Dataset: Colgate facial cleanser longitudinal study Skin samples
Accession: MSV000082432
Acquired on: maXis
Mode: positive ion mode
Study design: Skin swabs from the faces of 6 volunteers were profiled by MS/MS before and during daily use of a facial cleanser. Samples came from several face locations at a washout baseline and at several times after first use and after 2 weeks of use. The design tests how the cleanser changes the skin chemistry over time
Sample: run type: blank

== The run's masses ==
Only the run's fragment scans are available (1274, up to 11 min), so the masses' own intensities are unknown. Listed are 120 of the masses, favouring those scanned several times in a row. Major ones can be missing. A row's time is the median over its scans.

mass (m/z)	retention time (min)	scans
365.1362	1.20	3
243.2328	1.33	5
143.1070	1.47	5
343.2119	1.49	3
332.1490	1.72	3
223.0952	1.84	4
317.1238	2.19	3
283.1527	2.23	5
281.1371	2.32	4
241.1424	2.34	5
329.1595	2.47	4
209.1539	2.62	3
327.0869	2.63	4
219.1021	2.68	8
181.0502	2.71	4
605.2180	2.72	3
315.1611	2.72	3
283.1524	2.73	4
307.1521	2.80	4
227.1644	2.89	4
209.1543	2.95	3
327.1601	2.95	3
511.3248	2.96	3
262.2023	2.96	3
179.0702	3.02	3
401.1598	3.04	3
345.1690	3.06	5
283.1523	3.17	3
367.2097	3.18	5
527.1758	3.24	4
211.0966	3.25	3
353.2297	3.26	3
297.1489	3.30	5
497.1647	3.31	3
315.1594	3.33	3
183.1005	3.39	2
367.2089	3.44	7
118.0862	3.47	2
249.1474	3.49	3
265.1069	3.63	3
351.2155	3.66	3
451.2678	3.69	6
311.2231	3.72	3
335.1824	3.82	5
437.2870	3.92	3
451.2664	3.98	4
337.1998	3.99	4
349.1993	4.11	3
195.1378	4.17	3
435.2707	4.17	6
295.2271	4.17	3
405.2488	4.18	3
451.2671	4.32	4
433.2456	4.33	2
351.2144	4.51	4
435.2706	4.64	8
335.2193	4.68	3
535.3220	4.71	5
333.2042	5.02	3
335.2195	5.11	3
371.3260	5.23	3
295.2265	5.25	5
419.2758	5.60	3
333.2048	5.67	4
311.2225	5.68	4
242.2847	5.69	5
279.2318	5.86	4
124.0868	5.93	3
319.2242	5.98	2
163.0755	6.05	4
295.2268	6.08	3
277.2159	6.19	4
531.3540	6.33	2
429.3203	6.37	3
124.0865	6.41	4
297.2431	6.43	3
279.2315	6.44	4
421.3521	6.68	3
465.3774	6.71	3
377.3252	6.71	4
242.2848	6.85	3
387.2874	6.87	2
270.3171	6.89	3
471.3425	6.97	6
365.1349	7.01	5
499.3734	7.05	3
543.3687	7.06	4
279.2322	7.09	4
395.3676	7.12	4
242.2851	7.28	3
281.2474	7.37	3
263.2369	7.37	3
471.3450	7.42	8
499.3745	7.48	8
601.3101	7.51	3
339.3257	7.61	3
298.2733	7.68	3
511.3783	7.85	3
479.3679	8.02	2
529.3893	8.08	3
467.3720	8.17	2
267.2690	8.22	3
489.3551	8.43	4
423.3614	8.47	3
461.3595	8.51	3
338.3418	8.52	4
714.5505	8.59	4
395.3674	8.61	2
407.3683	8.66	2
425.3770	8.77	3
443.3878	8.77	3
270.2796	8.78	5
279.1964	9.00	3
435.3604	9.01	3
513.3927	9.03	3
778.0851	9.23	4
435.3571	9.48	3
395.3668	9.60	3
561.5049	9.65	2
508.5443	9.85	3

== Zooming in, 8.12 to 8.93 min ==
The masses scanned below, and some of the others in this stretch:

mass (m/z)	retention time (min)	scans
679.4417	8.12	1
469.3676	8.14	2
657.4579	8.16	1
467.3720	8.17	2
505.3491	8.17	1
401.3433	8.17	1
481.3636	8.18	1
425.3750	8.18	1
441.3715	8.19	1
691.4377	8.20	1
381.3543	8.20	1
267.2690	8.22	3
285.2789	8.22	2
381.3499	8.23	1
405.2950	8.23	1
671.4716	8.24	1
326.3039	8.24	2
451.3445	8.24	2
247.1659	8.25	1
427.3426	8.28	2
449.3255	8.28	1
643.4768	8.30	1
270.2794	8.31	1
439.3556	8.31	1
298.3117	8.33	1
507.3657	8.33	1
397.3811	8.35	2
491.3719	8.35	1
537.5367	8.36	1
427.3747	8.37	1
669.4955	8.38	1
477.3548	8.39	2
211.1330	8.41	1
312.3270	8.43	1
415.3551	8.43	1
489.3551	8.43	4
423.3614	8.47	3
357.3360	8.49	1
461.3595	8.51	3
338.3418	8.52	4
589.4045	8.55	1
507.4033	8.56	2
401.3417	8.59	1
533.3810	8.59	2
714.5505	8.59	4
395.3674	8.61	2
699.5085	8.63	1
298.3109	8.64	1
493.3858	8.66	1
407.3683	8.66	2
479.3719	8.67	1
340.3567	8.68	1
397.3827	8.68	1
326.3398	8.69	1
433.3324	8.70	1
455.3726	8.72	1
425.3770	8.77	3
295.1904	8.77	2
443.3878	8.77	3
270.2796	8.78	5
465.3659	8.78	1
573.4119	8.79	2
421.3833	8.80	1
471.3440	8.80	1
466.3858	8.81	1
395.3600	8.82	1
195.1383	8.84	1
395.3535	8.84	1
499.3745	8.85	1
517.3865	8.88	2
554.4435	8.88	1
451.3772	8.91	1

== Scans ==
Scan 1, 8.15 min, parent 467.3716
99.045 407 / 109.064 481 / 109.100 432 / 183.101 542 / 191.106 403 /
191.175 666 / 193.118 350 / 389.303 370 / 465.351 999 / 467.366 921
Small ions: 99.045 C5H7O2+. No formula scored well. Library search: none.

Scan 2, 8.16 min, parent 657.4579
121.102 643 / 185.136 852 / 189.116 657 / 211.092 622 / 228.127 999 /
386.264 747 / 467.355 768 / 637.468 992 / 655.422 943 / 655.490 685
Tentative composition C36H65O10+. This scan alone may not settle the call. Some main peaks are unassigned, so the spectrum may be mixed.

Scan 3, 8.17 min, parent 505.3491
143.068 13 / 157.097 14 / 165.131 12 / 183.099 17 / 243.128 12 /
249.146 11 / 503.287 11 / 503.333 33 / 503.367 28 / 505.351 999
No formula scored well. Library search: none.

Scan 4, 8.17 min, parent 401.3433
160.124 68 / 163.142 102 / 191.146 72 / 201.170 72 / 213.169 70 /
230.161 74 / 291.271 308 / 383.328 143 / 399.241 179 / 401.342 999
Ion formula C27H45O2+; adduct and structure open. This scan alone may not settle the call.

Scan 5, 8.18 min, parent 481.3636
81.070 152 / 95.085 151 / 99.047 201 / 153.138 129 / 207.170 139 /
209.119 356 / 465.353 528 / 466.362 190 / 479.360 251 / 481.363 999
Small ions: 153.138 C9H17N2+, 95.085 C7H11+, 81.070 C6H9+. No formula scored well. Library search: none.

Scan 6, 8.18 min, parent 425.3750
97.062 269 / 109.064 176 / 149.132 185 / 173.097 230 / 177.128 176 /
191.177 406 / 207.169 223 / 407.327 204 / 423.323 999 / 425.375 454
Tentative composition C30H49O+. This scan alone may not settle the call. Some main peaks are unassigned, so the spectrum may be mixed.

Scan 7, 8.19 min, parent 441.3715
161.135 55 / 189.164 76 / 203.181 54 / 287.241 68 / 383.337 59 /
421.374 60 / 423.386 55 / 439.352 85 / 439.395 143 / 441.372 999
Tentative composition C30H49O2+.

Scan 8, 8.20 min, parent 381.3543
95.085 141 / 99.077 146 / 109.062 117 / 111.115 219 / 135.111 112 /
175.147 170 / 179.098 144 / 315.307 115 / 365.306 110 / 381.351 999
Tentative composition C28H45+. This scan alone may not settle the call.

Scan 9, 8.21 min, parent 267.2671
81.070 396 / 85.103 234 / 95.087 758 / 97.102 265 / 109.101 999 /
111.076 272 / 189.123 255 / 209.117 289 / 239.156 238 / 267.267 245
Ion formula C18H35O+; adduct and structure open. Some main peaks are unassigned, so the spectrum may be mixed.

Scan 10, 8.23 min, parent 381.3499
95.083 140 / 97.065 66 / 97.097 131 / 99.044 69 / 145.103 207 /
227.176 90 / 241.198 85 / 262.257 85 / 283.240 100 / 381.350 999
Tentative composition C28H45+. This scan alone may not settle the call.

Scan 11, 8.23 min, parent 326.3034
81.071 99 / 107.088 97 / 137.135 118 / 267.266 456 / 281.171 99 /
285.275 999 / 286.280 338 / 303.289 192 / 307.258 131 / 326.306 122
Tentative composition C20H40NO2+. Some main peaks are unassigned, so the spectrum may be mixed.

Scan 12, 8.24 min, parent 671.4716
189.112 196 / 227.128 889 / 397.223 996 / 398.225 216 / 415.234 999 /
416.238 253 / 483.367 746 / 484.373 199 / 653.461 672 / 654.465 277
Tentative composition C37H67O10+.
Peaks: 189.112 C9H17O4+ | 227.128 C12H19O4+ | 397.223 C21H33O7+ | 415.234 C21H35O8+ | 483.367 C28H51O6+ | 653.461 C37H65O9+

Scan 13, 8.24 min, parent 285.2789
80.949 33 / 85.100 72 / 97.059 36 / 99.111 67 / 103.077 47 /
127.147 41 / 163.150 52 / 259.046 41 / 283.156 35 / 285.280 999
C18H37O2+; most likely C18H36O2 as [M+H]+. No structure assigned.

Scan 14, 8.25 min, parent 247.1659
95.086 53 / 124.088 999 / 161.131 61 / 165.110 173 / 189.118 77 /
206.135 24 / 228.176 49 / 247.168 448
Ion formula C12H19N6+; adduct and structure open. This scan alone may not settle the call.

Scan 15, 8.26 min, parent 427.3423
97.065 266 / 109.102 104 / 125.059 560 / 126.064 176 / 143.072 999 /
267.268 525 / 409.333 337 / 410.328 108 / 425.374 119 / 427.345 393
Tentative composition C25H47O5+. This scan alone may not settle the call.
Peaks: 97.065 C6H9O+ | 109.102 C8H13+ | 125.059 C7H9O2+ | 267.268 C18H35O+ | 409.333 C25H45O4+ | 427.345 C25H47O5+ precursor

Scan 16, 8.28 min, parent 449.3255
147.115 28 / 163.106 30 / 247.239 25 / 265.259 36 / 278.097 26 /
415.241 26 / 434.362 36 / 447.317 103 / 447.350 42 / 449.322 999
Tentative composition C27H45O5+.

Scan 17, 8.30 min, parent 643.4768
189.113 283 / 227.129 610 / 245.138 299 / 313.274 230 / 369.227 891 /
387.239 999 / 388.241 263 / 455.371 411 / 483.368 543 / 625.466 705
Tentative composition C36H67O9+.
Peaks: 189.113 C9H17O4+ | 227.129 C12H19O4+ | 245.138 C12H21O5+ | 313.274 C19H37O3+ | 369.227 C20H33O6+ | 387.239 C20H35O7+ | 455.371 C27H51O5+ | 483.368 C28H51O6+ | 625.466 C36H65O8+

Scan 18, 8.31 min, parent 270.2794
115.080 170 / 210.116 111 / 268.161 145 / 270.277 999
Tentative composition C17H36NO+. This scan alone may not settle the call.

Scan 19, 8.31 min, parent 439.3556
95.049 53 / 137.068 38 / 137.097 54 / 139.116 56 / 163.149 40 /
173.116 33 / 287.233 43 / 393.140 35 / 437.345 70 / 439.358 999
Tentative composition C30H47O2+.

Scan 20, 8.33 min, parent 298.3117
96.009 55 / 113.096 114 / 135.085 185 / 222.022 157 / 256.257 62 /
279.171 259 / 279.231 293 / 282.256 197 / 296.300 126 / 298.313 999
Tentative composition C19H40NO+. This scan alone may not settle the call.

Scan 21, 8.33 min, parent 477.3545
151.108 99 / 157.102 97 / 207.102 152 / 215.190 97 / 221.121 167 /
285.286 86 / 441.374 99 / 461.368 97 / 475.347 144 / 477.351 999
Small ions: 157.102 C12H13+. No formula scored well. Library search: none.

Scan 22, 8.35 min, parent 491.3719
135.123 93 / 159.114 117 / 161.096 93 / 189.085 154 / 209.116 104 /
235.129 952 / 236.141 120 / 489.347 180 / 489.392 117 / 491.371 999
Tentative composition C30H51O5+. This scan alone may not settle the call. Some main peaks are unassigned, so the spectrum may be mixed.

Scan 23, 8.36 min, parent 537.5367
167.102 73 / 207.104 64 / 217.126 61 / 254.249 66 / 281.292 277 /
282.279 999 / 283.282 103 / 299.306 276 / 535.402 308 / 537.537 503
C34H69N2O2+; most likely C34H68N2O2 as [M+H]+. No structure assigned. This scan alone may not settle the call.
Ranked candidates for C34H68N2O2 [M+H]+: N-[2-(hexadecanoylamino)ethyl]hexadecanamide, CCCCCCCCCCCCCCCC(=O)NCCNC(=O)CCCCCCCCCCCCCCC, p=0.21 | 2-hexyl-N-[2-(2-hexyldecanoylamino)ethyl]decanamide, CCCCCCCCC(CCCCCC)C(=O)NCCNC(=O)C(CCCCCC)CCCCCCCC, p=0.03 | something else, p=0.76
Peaks: 254.249 C16H32NO+ | 282.279 C18H36NO+ | 299.306 C18H39N2O+ | 537.537 C34H69N2O2+ precursor

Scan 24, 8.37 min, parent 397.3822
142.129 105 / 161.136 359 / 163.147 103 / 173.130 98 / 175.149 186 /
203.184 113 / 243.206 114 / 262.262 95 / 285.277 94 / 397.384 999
Tentative composition C29H49+. This scan alone may not settle the call.

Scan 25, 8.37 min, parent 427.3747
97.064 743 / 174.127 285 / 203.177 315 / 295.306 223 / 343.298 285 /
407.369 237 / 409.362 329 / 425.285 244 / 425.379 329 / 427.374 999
Tentative composition C26H51O4+. This scan alone may not settle the call.

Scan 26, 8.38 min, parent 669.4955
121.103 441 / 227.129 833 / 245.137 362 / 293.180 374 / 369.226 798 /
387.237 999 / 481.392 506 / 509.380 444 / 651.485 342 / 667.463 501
Precursor loses H2O to 651.485. No formula scored well. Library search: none.

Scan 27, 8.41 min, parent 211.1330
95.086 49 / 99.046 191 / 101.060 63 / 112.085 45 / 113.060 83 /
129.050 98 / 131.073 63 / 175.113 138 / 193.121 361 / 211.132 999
C12H19O3+; most likely C12H18O3 as [M+H]+. No structure assigned.
Peaks: 95.086 C7H11+ | 101.060 C5H9O2+ | 113.060 C6H9O2+ | 175.113 C12H15O+ | 193.121 C12H17O2+ | 211.132 C12H19O3+ precursor

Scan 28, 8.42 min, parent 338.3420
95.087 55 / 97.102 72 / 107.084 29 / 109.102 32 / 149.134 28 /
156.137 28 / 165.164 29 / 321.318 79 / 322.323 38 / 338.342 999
Tentative composition C22H44NO+. This scan alone may not settle the call.

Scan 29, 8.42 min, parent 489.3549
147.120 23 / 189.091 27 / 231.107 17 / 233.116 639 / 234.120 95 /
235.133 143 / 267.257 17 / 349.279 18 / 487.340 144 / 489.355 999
C28H50NaO5+; most likely C28H50O5 as [M+Na]+. No structure assigned.
Peaks: 189.091 C12H13O2+ | 233.116 C14H17O3+ | 235.133 C14H19O3+ | 489.355 C28H50NaO5+ precursor

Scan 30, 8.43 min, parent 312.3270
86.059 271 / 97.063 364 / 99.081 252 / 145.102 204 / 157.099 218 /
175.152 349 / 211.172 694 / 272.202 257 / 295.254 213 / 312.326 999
Tentative composition C20H42NO+. This scan alone may not settle the call. Some main peaks are unassigned, so the spectrum may be mixed.

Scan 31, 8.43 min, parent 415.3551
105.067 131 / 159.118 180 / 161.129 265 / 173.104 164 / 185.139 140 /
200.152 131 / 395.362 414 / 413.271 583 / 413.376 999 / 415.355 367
Tentative composition C28H47O2+. This scan alone may not settle the call. Some main peaks are unassigned, so the spectrum may be mixed.

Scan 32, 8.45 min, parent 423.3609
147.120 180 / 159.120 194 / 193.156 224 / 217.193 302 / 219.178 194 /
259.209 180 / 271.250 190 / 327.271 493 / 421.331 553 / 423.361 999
Tentative composition C30H47O+.

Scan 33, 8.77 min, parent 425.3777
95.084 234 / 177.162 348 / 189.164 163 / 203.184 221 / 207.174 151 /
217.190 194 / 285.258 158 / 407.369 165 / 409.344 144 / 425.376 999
Ion formula C30H49O+; adduct and structure open.
Ranked candidates: Lupenone, C=C(C)C1CCC2(C)CCC3(C)C(CCC4C5(C)CCC(=O)C(C)(C)C5CCC43C)C12 as [M+H]+, p=0.12 | Protopanaxadiol, CC(C)=CCCC(C)(O)C1CCC2(C)C1C(O)CC1C3(C)CCC(O)C(C)(C)C3CCC12C as [M+H-2H2O]+, p=0.03 | something else, p=0.85
Peaks: 177.162 C13H21+ | 189.164 C14H21+ | 207.174 C14H23O+ | 285.258 C21H33+ | 407.369 C30H47+ | 409.344 C29H45O+ | 425.376 C30H49O+ precursor

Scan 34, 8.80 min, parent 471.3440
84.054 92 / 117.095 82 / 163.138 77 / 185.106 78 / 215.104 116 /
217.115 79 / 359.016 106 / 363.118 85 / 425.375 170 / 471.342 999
Tentative composition C28H48NaO4+. This ion alone may not settle the call.

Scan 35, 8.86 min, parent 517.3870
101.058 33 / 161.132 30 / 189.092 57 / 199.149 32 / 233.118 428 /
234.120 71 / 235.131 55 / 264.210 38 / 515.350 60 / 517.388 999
C30H54NaO5+; most likely C30H54O5 as [M+Na]+. No structure assigned. This scan alone may not settle the call.
Peaks: 161.132 C12H17+ | 199.149 C15H19+ | 233.118 C14H17O3+ | 517.388 C30H54NaO5+ precursor

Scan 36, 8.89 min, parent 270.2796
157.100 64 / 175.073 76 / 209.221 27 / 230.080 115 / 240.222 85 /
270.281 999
Tentative composition C17H36NO+. This scan alone may not settle the call.

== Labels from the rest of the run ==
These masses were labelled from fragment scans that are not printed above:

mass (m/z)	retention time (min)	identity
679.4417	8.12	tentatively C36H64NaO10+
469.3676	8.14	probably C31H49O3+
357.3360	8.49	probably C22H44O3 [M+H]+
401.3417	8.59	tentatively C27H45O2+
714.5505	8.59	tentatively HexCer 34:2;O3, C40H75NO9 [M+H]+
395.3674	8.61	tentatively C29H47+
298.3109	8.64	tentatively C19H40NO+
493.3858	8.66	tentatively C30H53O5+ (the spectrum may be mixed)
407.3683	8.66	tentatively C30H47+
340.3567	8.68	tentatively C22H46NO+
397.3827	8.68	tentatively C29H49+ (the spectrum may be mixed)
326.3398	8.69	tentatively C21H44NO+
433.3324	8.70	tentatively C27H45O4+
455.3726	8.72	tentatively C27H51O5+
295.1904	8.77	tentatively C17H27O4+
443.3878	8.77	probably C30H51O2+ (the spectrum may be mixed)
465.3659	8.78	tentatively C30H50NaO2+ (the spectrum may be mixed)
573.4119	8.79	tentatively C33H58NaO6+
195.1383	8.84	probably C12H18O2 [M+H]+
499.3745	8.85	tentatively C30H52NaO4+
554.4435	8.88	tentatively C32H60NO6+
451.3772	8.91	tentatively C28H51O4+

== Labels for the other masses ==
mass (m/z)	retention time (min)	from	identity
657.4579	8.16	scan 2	tentatively C36H65O10+ (the spectrum may be mixed)
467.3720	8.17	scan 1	unassigned
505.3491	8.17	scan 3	unassigned
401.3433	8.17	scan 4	probably C27H45O2+
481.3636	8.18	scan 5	unassigned
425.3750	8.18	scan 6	tentatively C30H49O+ (the spectrum may be mixed)
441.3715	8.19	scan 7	tentatively C30H49O2+
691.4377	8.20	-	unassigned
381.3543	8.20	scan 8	tentatively C28H45+
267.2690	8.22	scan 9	probably C18H35O+ (the spectrum may be mixed)
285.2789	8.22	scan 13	probably C18H36O2 [M+H]+
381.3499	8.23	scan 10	tentatively C28H45+
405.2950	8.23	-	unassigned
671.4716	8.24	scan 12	tentatively C37H67O10+
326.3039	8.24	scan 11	tentatively C20H40NO2+ (the spectrum may be mixed)
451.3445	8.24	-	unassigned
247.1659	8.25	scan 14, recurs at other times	probably C12H19N6+ (perhaps background, or a peak's tail)
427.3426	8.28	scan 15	tentatively C25H47O5+
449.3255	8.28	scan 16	tentatively C27H45O5+
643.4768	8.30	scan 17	tentatively C36H67O9+
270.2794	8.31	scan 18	tentatively C17H36NO+
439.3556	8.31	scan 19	tentatively C30H47O2+
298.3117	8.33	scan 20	tentatively C19H40NO+
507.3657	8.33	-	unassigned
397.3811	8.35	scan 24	tentatively C29H49+
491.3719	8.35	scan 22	tentatively C30H51O5+ (the spectrum may be mixed)
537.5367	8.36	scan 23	probably C34H68N2O2 [M+H]+
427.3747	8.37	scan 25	tentatively C26H51O4+
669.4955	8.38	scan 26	unassigned
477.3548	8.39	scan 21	unassigned
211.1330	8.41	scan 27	probably C12H18O3 [M+H]+
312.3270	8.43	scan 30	tentatively C20H42NO+ (the spectrum may be mixed)
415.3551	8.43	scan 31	tentatively C28H47O2+ (the spectrum may be mixed)
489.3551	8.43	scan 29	probably C28H50O5 [M+Na]+
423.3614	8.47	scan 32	tentatively C30H47O+
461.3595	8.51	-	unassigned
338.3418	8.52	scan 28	tentatively C22H44NO+
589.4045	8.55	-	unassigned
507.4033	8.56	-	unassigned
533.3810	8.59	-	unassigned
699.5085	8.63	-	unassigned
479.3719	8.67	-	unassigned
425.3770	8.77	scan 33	C30H49O+
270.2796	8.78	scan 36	tentatively C17H36NO+
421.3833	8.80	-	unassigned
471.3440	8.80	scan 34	tentatively C28H48NaO4+
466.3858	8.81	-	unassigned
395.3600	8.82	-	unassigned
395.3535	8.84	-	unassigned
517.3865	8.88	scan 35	probably C30H54O5 [M+Na]+